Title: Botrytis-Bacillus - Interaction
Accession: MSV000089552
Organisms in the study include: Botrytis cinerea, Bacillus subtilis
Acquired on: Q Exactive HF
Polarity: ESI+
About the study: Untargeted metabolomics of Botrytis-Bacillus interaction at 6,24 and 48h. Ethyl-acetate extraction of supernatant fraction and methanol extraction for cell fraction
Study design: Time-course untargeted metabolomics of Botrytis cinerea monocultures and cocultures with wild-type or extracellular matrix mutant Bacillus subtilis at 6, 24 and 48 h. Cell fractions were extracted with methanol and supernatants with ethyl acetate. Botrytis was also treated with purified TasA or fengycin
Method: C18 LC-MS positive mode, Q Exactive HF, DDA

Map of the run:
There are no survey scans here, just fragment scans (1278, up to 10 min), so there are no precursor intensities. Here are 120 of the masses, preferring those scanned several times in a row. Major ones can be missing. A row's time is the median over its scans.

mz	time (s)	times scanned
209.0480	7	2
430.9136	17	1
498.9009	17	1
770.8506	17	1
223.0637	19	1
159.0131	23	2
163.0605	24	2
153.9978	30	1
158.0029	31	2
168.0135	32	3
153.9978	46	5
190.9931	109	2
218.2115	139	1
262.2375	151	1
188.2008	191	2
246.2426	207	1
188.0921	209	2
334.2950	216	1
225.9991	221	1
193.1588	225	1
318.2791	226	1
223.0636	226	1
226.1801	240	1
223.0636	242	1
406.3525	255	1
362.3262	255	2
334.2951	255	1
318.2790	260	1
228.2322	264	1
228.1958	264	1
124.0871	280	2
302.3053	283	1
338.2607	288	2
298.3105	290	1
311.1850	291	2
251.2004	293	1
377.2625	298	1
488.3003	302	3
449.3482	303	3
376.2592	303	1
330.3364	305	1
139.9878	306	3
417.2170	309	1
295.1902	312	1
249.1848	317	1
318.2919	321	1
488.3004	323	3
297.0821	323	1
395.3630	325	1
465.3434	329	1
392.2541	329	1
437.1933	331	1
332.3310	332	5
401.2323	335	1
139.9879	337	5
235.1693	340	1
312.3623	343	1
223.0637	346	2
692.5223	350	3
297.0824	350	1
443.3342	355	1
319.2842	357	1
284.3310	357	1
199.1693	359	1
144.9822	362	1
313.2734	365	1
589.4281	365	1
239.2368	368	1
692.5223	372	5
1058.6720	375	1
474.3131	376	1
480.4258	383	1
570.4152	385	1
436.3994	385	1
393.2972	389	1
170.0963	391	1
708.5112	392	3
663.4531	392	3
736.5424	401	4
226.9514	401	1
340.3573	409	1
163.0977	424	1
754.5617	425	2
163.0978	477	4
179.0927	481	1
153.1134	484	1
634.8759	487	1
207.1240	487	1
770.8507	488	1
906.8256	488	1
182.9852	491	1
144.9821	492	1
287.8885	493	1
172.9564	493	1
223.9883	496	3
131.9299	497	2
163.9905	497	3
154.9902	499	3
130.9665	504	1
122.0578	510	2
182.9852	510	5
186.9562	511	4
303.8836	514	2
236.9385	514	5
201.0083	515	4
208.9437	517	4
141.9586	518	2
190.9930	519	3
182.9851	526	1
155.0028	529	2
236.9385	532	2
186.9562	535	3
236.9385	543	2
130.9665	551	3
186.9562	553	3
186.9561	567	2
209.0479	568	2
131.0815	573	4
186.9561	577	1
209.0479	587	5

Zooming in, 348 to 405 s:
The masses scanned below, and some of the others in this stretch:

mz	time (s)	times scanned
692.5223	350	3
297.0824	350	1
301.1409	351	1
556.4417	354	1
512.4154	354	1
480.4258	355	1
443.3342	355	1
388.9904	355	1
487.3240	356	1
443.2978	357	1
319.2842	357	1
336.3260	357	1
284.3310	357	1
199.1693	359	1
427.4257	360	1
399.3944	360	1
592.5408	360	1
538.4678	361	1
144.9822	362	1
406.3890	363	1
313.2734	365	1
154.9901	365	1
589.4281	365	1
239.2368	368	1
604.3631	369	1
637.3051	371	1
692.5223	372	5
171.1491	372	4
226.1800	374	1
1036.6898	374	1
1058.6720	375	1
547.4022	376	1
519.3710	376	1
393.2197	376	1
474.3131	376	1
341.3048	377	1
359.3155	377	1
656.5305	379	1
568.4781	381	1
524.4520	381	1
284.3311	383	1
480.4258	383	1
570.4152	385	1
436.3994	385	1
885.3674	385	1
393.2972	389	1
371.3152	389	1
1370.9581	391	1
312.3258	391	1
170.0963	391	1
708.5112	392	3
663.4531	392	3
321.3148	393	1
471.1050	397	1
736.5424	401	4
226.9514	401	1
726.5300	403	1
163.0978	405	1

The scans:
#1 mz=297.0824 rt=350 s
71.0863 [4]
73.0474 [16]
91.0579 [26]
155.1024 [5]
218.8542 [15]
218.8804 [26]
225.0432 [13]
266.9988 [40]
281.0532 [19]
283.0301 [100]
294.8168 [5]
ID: Reads as iron adduct ion (FeC10H25O4S+).

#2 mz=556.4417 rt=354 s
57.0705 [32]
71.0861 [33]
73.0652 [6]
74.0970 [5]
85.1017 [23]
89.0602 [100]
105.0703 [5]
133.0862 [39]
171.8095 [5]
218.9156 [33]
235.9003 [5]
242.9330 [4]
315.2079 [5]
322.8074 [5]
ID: Likely Octaethylene glycol monododecyl ether, CCCCCCCCCCCCOCCOCCOCCOCCOCCOCCOCCOCCO or a close isomer (C28H58O9, [M+NH4]+). Class: Organooxygen compounds.
Assigned peaks:
  57.0705 C4H9+
  71.0861 C5H11+
  73.0652 C4H9O+
  85.1017 C6H13+
  89.0602 C4H9O2+
  105.0703 C8H9+
  133.0862 C6H13O3+

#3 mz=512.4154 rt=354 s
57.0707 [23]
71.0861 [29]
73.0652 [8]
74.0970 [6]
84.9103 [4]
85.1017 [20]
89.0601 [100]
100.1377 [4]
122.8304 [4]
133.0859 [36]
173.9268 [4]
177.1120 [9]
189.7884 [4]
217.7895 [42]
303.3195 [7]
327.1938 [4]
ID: Ion C26H58NO8+, likely [M+NH4]+ of C26H54O8; structure open. Class: Organooxygen compounds.
Assigned peaks:
  57.0707 C4H9+
  71.0861 C5H11+
  73.0652 C4H9O+
  85.1017 C6H13+
  89.0601 C4H9O2+
  133.0859 C6H13O3+
  177.1120 C8H17O4+
Possible structures for C26H54O8 [M+NH4]+ (probability):
  0.53 Dodecylheptaglycol, CCCCCCCCCCCCOCCOCCOCCOCCOCCOCCOCCO
  0.47 none of these

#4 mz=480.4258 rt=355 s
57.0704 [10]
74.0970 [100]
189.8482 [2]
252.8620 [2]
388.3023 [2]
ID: Tentative composition C26H58NO6+. A better scan would help confirm this.
Assigned peaks:
  57.0704 C4H9+

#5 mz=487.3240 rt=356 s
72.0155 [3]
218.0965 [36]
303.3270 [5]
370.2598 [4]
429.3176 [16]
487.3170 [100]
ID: Not annotated.

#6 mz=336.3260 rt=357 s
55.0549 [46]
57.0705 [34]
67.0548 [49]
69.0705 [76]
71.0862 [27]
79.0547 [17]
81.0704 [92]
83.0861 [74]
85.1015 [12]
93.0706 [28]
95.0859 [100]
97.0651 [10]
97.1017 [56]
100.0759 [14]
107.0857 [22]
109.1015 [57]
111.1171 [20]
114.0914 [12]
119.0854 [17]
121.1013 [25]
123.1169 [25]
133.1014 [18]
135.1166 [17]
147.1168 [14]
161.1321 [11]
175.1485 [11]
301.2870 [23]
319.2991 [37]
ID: Tentatively the lipid FA 22:2 amide (C22H41NO, [M+H]+).
Assigned peaks:
  55.0549 C4H7+
  57.0705 C4H9+
  67.0548 C5H7+
  69.0705 C5H9+
  71.0862 C5H11+
  79.0547 C6H7+
  81.0704 C6H9+
  83.0861 C6H11+
  85.1015 C6H13+
  93.0706 C7H9+
  95.0859 C7H11+
  97.0651 C6H9O+
  97.1017 C7H13+
  100.0759 C5H10NO+
  107.0857 C8H11+
  109.1015 C8H13+
  111.1171 C8H15+
  114.0914 C6H12NO+
  119.0854 C9H11+
  121.1013 C9H13+
  123.1169 C9H15+
  133.1014 C10H13+
  135.1166 C10H15+
  147.1168 C11H15+
  161.1321 C12H17+
  175.1485 C13H19+
  319.2991 C22H39O+ (NH3 lost)

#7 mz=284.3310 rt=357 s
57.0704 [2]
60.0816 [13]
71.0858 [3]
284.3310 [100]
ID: Ion C19H42N+, likely [M]+ of C19H42N; structure open. Class: Organonitrogen compounds.
Assigned peaks:
  57.0704 C4H9+
  60.0816 C3H10N+
  71.0858 C5H11+
  284.3310 C19H42N+ (precursor)
Possible structures for C19H42N [M]+ (probability):
  0.18 cetrimonium, CCCCCCCCCCCCCCCC[N+](C)(C)C
  0.82 none of these

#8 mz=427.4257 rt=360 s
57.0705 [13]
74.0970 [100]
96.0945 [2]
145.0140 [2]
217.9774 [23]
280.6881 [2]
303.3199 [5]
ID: Ranked ion formulas (unconfirmed): C26H55N2O2+, score 0.50. The first would be C26H54N2O2 as [M+H]+. Under C26H55N2O2+: assigned ions: 74.0970 C4H12N+, 57.0705 C4H9+.

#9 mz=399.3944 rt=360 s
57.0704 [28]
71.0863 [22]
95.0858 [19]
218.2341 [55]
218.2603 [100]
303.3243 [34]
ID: Low-mass fragments fit 95.0858 C7H11+, 71.0863 C5H11+, 57.0704 C4H9+.

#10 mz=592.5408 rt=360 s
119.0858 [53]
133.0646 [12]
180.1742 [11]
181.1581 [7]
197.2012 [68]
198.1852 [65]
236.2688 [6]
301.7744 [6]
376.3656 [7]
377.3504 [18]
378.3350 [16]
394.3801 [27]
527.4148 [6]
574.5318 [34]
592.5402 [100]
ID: [M+H]+ of C36H69N3O3; best candidate, uncertain: 1,14,27-triazacyclononatriacontane-2,15,28-trione, O=C1CCCCCCCCCCCNC(=O)CCCCCCCCCCCNC(=O)CCCCCCCCCCCN1.
Assigned peaks:
  119.0858 C9H11+
  133.0646 C9H9O+
  180.1742 C12H22N+
  197.2012 C12H25N2+
  198.1852 C12H24NO+
  394.3801 C24H48N3O+ (C12H22O2 lost)
  574.5318 C36H68N3O2+ (H2O lost)
  592.5402 C36H70N3O3+ (precursor)
Possible structures for C36H69N3O3 [M+H]+ (probability):
  0.52 1,14,27-triazacyclononatriacontane-2,15,28-trione, O=C1CCCCCCCCCCCNC(=O)CCCCCCCCCCCNC(=O)CCCCCCCCCCCN1
  0.48 none of these

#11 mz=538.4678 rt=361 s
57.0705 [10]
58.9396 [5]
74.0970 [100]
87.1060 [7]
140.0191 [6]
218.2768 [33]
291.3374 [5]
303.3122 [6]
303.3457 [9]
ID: Low-mass fragments fit 74.0970 C4H12N+, 57.0705 C4H9+.

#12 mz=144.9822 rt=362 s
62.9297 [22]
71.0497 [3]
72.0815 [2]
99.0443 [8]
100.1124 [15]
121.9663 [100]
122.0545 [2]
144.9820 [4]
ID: Reads as inorganic or metal-containing ion.

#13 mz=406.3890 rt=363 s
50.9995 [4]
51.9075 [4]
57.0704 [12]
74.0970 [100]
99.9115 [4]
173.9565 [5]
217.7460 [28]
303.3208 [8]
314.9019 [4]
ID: Tentative composition C23H52NO4+. A better scan would help confirm this.
Assigned peaks:
  57.0704 C4H9+
  74.0970 C4H12N+

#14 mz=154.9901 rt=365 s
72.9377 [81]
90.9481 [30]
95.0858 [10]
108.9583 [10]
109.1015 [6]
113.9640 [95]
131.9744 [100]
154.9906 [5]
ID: Reads as inorganic or metal-containing ion.

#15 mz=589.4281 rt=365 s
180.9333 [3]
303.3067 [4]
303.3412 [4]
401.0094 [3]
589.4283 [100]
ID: Composition C30H62NaO9+; not identified further. This ion alone may not settle the call.

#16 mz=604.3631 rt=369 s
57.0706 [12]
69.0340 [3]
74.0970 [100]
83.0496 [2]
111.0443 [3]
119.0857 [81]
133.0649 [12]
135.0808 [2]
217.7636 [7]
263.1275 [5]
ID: Ranked ion formulas (unconfirmed): C37H50NO6+, score 0.73. Under C37H50NO6+: peaks explained: 263.1275 C15H19O4+, 133.0649 C9H9O+, 119.0857 C9H11+, 74.0970 C4H12N+, 57.0706 C4H9+.

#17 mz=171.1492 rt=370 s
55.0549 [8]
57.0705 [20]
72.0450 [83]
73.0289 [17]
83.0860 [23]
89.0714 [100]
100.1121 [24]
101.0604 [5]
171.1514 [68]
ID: Ranked ion formulas (unconfirmed): C9H19N2O+, score 0.88. The first would be C9H18N2O as [M+H]+. Under C9H19N2O+: assigned product ions: 100.1121 C6H14N+, 89.0714 C3H9N2O+, 83.0860 C6H11+, 72.0450 C3H6NO+, 57.0705 C4H9+, 55.0549 C4H7+.

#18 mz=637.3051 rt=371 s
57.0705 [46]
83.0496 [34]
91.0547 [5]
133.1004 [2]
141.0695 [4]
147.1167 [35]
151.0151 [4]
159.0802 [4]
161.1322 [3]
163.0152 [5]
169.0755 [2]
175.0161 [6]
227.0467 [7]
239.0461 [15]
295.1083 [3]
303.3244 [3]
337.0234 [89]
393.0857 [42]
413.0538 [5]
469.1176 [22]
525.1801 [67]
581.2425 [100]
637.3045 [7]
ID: Tentative composition C33H51O8P2+.
Assigned peaks:
  57.0705 C4H9+
  83.0496 C5H7O+
  91.0547 C7H7+
  141.0695 C11H9+
  147.1167 C11H15+
  159.0802 C11H11O+
  163.0152 C5H8O4P+
  175.0161 C6H8O4P+
  227.0467 C10H12O4P+
  337.0234 C11H15O8P2+
  393.0857 C15H23O8P2+
  469.1176 C21H27O8P2+ (C12H24 lost)
  525.1801 C25H35O8P2+ (C8H16 lost)
  581.2425 C29H43O8P2+ (C4H8 lost)
  637.3045 C33H51O8P2+ (precursor)
Possible structures for C33H50O8P2 [M+H]+ (probability):
  0.49 CC(C)(C)c1ccc(OP2(=O)OCC3(CO2)COP(=O)(Oc2ccc(C(C)(C)C)cc2C(C)(C)C)OC3)c(C(C)(C)C)c1
  0.51 none of these

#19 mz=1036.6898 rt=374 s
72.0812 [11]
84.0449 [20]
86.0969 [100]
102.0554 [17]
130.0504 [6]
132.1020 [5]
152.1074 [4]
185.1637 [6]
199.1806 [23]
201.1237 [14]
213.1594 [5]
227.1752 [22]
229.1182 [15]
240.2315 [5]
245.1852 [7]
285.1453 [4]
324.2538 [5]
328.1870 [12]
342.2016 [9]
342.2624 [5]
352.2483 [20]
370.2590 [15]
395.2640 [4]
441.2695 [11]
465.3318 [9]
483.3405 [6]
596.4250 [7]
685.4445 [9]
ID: Ion C53H94N7O13+, likely [M+H]+ of C53H93N7O13; structure open. Class: Peptidomimetics.
Assigned peaks:
  72.0812 C4H10N+
  84.0449 C4H6NO+
  86.0969 C5H12N+
  102.0554 C4H8NO2+
  130.0504 C5H8NO3+
  132.1020 C6H14NO2+
  152.1074 C9H14NO+
  199.1806 C11H23N2O+
  201.1237 C9H17N2O3+
  213.1594 C11H21N2O2+
  227.1752 C12H23N2O2+
  229.1182 C10H17N2O4+
  324.2538 C19H34NO3+
  328.1870 C15H26N3O5+
  342.2624 C15H32N7O2+
  352.2483 C20H34NO4+
  370.2590 C20H36NO5+
  395.2640 C19H39O8+
  441.2695 C20H41O10+
  483.3405 C21H47N4O8+
  596.4250 C27H58N5O9+
  685.4445 C39H61N2O8+

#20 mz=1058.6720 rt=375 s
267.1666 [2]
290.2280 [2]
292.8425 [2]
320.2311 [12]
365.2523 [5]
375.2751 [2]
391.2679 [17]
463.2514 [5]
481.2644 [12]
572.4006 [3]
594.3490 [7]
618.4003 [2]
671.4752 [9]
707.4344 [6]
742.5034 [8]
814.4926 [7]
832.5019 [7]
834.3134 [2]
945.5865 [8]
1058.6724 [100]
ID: Elutes with scan 19, and the two masses fit one molecule, C53H93N7O13, as [M+H]+ there and [M+Na]+ here. That would make the ion C53H93N7NaO13+.
Assigned peaks:
  267.1666 C9H23N4O5+
  320.2311 C16H31N3NaO2+
  945.5865 C47H82N6NaO12+ (C6H11NO lost)
  1058.6724 C53H93N7NaO13+ (precursor)

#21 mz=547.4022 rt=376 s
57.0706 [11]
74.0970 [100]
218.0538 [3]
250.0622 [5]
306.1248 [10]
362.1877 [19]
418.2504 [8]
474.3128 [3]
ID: Low-mass fragments fit 74.0970 C4H12N+, 57.0706 C4H9+. Ranked ion formulas (unconfirmed): C32H56N2O3P+, score 0.11.

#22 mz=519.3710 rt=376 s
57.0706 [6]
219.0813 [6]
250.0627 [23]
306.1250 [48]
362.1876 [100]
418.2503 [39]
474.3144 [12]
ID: Precursor loses C2H7N to 474.3144. Ranked ion formulas (unconfirmed): C30H52N2O3P+, score 0.11.

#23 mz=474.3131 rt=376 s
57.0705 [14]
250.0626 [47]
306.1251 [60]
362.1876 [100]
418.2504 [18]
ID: Tentative composition C28H45NO3P+. Class: Benzene and substituted derivatives.
Assigned peaks:
  57.0705 C4H9+
  250.0626 C12H13NO3P+
  306.1251 C16H21NO3P+ (C12H24 lost)
  362.1876 C20H29NO3P+ (C8H16 lost)
  418.2504 C24H37NO3P+ (C4H8 lost)
Possible structures for C28H44NO3P [M+H]+ (probability):
  0.18 CC(C)(C)c1ccc(OP(N)(=O)Oc2ccc(C(C)(C)C)cc2C(C)(C)C)c(C(C)(C)C)c1 (in silico)
  0.82 none of these

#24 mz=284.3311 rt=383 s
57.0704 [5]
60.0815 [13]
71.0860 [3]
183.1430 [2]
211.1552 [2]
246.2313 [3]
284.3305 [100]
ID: Ion C19H42N+, likely [M]+ of C19H42N; structure open.
Assigned peaks:
  57.0704 C4H9+
  60.0815 C3H10N+
  71.0860 C5H11+
  284.3305 C19H42N+ (precursor)
Possible structures for C19H42N [M]+ (probability):
  0.17 cetrimonium, CCCCCCCCCCCCCCCC[N+](C)(C)C
  0.83 none of these

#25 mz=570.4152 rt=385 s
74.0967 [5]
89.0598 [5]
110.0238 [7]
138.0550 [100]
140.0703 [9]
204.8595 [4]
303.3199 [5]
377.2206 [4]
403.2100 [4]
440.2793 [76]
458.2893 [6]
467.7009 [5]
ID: Ranked ion formulas (unconfirmed): C35H56NO5+, score 0.89. Under C35H56NO5+: assigned product ions: 458.2893 C27H40NO5+, 440.2793 C27H38NO4+.

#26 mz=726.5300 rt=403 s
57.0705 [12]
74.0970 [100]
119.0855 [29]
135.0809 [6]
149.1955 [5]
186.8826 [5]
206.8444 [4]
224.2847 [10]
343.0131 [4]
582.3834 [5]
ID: Ranked ion formulas (unconfirmed): C44H72NO7+, score 0.68. The first would be C44H71NO7 as [M+H]+. Under C44H72NO7+: assigned product ions: 135.0809 C9H11O+, 119.0855 C9H11+, 74.0970 C4H12N+, 57.0705 C4H9+.

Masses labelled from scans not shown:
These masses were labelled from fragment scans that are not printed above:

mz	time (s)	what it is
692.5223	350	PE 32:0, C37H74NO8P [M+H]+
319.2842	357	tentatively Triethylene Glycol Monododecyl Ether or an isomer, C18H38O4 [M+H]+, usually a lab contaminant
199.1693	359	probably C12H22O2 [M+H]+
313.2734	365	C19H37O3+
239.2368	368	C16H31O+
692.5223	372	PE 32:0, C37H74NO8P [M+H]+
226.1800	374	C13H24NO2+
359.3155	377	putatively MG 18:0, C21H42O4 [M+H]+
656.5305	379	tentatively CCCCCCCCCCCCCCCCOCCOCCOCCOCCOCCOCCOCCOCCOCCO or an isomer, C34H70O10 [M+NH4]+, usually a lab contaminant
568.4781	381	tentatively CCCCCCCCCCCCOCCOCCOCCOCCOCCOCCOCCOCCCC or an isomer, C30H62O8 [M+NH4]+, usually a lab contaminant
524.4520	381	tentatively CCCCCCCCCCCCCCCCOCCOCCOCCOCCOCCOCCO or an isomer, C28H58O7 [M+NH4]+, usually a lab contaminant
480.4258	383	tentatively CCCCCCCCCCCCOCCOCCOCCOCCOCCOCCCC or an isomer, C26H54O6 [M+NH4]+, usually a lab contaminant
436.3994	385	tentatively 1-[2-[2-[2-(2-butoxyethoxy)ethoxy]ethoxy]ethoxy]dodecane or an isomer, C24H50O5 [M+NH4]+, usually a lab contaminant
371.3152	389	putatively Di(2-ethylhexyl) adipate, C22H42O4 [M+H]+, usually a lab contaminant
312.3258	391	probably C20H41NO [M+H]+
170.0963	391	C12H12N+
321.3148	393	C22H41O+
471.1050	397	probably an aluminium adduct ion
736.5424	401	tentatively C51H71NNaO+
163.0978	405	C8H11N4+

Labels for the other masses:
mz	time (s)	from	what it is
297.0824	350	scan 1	probably an iron adduct ion
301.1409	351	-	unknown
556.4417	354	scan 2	likely Octaethylene glycol monododecyl ether or an isomer, C28H58O9 [M+NH4]+, usually a lab contaminant
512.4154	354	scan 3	probably C26H54O8 [M+NH4]+
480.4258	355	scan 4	tentatively C26H58NO6+
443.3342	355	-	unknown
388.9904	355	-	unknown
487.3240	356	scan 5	unknown
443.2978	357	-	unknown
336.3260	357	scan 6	tentatively FA 22:2 amide, C22H41NO [M+H]+, usually a lab contaminant
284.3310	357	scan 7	probably C19H42N [M]+
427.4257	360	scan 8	unknown
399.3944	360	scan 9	unknown
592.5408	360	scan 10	tentatively 1,14,27-triazacyclononatriacontane-2,15,28-trione, C36H69N3O3 [M+H]+, usually a lab contaminant
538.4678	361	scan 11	unknown
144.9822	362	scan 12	probably an inorganic or metal-containing ion
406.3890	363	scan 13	tentatively C23H52NO4+
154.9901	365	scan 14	probably an inorganic or metal-containing ion
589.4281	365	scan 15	probably C30H62NaO9+
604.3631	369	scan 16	unknown
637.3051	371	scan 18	tentatively C33H51O8P2+
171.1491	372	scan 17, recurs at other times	unknown (perhaps background, or a peak's tail)
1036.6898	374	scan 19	probably C53H93N7O13 [M+H]+
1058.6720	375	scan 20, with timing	probably [M+Na]+ of the molecule that gives 1036.6898 (C53H93N7O13)
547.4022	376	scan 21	unknown
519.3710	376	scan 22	unknown
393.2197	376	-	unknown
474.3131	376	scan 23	tentatively C28H45NO3P+
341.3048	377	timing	probably [M+H-H2O]+ of the molecule that gives 359.3155 (putatively MG 18:0)
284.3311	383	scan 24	probably C19H42N [M]+
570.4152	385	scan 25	unknown
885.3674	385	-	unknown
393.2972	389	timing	probably [M+Na]+ of the molecule that gives 371.3152 (putatively Di(2-ethylhexyl) adipate), usually a lab contaminant
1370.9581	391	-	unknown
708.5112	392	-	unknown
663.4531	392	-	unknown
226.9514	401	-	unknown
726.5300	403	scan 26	unknown

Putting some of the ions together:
- At 374 s, 2 masses probably come from one molecule, C53H93N7O13: 1036.6898 [M+H]+ and 1058.6720 [M+Na]+.
- At 377 s, 2 masses probably come from one molecule, putatively MG 18:0 (C21H42O4): 359.3155 [M+H]+ and 341.3048 [M+H-H2O]+.
- At 389 s, 2 masses probably come from one molecule, putatively Di(2-ethylhexyl) adipate (C22H42O4), usually a lab contaminant: 371.3152 [M+H]+ and 393.2972 [M+Na]+.